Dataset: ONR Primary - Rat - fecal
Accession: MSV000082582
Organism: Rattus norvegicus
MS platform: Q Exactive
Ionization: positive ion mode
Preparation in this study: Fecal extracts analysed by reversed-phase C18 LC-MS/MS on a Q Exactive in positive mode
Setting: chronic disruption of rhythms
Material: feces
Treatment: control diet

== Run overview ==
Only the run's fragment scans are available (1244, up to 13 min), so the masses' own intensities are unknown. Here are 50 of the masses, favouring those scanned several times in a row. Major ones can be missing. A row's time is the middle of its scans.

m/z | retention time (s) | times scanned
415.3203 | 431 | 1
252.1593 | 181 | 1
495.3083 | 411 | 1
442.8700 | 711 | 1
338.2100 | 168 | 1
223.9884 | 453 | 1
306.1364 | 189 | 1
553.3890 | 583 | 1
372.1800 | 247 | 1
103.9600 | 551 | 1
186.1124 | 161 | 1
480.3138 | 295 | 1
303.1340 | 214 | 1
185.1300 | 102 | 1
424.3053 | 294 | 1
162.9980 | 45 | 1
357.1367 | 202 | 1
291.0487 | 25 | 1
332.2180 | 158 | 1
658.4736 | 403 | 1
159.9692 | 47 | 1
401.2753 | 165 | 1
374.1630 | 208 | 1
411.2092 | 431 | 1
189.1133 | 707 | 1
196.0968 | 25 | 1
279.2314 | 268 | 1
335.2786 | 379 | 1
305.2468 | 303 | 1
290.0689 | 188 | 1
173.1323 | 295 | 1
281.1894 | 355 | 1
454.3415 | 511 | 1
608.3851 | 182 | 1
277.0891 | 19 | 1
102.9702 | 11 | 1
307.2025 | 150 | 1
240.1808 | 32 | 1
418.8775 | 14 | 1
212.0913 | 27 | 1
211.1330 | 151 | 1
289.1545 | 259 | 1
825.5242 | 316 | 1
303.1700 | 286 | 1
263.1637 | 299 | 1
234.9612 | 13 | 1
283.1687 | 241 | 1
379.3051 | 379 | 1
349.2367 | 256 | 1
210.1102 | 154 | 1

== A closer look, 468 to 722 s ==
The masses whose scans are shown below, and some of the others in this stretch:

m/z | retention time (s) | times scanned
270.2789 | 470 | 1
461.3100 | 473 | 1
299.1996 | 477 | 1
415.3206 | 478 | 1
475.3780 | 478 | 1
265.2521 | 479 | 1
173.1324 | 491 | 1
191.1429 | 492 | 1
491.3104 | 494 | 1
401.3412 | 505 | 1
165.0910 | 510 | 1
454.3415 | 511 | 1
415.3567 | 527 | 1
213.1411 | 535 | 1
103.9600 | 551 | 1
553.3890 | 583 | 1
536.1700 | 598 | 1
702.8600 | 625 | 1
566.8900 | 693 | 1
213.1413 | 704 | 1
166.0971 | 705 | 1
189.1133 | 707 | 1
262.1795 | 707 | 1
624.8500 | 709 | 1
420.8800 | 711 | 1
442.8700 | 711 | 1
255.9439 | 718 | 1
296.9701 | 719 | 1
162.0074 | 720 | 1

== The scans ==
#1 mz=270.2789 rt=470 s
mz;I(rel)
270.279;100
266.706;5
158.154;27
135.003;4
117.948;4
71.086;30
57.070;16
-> Likely formula C17H35NO ([M+H]+, ion C17H36NO+).
Ranked candidates for C17H35NO [M+H]+: 0.28 N,N-bis(2-ethylhexyl)formamide, CCCCC(CC)CN(C=O)CC(CC)CCCC | 0.06 N,N-dioctylformamide, CCCCCCCCN(C=O)CCCCCCCC | 0.04 N-octylnonanamide, CCCCCCCCNC(=O)CCCCCCCC | 0.62 none of these
Annotated peaks: m/z 57.070 C4H9+ | m/z 71.086 C5H11+ loss of C12H25NO | m/z 158.154 C9H20NO+ loss of C8H16 | m/z 270.279 precursor

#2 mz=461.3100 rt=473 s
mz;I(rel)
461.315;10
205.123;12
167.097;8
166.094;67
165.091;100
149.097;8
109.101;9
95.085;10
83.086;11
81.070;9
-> Small ions: 149.097 C10H13O+, 109.101 C8H13+, 95.085 C7H11+, 83.086 C6H11+, 81.070 C6H9+.

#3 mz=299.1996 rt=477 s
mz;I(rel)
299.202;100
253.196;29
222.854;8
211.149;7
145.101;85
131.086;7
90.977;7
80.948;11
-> The ion is C20H27O2+. Class: Prenol lipids.
Annotated peaks: m/z 131.086 C10H11+ loss of C10H16O2 | m/z 145.101 C11H13+ loss of C9H14O2 | m/z 211.149 C16H19+ loss of C4H8O2 | m/z 253.196 C19H25+ loss of CH2O2 | m/z 299.202 precursor

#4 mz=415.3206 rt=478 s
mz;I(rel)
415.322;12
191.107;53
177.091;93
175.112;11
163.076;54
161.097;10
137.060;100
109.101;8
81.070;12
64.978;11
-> The ion is C27H43O3+. Class: Prenol lipids.
Annotated peaks: m/z 81.070 C6H9+ | m/z 109.101 C8H13+ | m/z 137.060 C8H9O2+ | m/z 161.097 C11H13O+ | m/z 163.076 C10H11O2+ | m/z 175.112 C12H15O+ | m/z 177.091 C11H13O2+ | m/z 191.107 C12H15O2+ | m/z 415.322 precursor

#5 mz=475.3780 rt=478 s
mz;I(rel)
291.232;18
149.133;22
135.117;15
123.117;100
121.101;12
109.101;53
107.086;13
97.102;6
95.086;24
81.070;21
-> The ion is C30H51O4+.
Annotated peaks: m/z 81.070 C6H9+ | m/z 95.086 C7H11+ | m/z 97.102 C7H13+ | m/z 107.086 C8H11+ | m/z 109.101 C8H13+ | m/z 121.101 C9H13+ | m/z 123.117 C9H15+ | m/z 135.117 C10H15+ | m/z 149.133 C11H17+ | m/z 291.232 C19H31O2+ loss of C11H20O2

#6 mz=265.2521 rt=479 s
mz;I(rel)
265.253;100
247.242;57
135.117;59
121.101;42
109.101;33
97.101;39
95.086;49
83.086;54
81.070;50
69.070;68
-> The ion is C18H33O+. Class: Fatty Acyls.
Annotated peaks: m/z 69.070 C5H9+ loss of C13H24O | m/z 81.070 C6H9+ loss of C12H24O | m/z 83.086 C6H11+ loss of C12H22O | m/z 95.086 C7H11+ loss of C11H22O | m/z 97.101 C7H13+ loss of C11H20O | m/z 109.101 C8H13+ loss of C10H20O | m/z 121.101 C9H13+ loss of C9H20O | m/z 135.117 C10H15+ loss of C8H18O | m/z 247.242 C18H31+ loss of H2O | m/z 265.253 precursor

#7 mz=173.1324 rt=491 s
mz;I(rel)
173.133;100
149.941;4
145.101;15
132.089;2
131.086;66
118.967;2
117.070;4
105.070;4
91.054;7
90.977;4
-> The ion is C13H17+.
Annotated peaks: m/z 91.054 C7H7+ loss of C6H10 | m/z 105.070 C8H9+ loss of C5H8 | m/z 117.070 C9H9+ loss of C4H8 | m/z 131.086 C10H11+ loss of C3H6 | m/z 145.101 C11H13+ loss of C2H4 | m/z 173.133 precursor

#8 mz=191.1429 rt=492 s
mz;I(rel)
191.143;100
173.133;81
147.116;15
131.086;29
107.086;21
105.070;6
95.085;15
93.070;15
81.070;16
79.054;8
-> The ion is C13H19O+.
Annotated peaks: m/z 79.054 C6H7+ loss of C7H12O | m/z 81.070 C6H9+ loss of C7H10O | m/z 93.070 C7H9+ loss of C6H10O | m/z 95.085 C7H11+ loss of C6H8O | m/z 105.070 C8H9+ loss of C5H10O | m/z 107.086 C8H11+ loss of C5H8O | m/z 131.086 C10H11+ loss of C3H8O | m/z 147.116 C11H15+ loss of C2H4O | m/z 173.133 C13H17+ loss of H2O | m/z 191.143 precursor

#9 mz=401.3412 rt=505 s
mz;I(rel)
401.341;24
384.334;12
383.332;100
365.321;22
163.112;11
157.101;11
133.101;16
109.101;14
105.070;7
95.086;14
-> The ion is C27H45O2+. Class: Steroids and steroid derivatives.
Annotated peaks: m/z 95.086 C7H11+ | m/z 105.070 C8H9+ | m/z 109.101 C8H13+ | m/z 133.101 C10H13+ | m/z 157.101 C12H13+ | m/z 163.112 C11H15O+ | m/z 365.321 C27H41+ loss of 2 H2O | m/z 383.332 C27H43O+ loss of H2O | m/z 401.341 precursor

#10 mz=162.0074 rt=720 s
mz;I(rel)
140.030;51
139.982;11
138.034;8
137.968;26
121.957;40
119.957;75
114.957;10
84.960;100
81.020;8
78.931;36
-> Reads as inorganic or metal-containing ion.

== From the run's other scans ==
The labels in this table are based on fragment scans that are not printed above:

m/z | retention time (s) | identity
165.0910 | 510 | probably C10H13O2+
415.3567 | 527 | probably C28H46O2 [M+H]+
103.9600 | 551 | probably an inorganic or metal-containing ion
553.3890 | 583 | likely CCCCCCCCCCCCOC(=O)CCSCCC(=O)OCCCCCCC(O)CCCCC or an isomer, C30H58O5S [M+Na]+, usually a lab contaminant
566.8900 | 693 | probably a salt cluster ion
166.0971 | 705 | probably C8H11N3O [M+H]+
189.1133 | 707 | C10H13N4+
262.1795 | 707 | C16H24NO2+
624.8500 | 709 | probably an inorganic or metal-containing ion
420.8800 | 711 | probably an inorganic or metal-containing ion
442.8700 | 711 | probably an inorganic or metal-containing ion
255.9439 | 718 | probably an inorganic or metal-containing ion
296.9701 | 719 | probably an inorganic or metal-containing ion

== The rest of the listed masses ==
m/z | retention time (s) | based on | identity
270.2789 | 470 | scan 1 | probably C17H35NO [M+H]+
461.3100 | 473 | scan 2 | unknown
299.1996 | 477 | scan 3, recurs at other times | C20H27O2+ (perhaps background, or a peak's tail)
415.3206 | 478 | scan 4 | C27H43O3+
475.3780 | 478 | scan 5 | C30H51O4+
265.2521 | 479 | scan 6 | C18H33O+
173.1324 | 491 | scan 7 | C13H17+
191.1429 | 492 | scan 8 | C13H19O+
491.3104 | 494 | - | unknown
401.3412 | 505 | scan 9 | C27H45O2+
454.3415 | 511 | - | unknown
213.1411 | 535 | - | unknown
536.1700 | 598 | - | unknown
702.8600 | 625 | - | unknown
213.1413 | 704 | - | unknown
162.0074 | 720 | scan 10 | probably an inorganic or metal-containing ion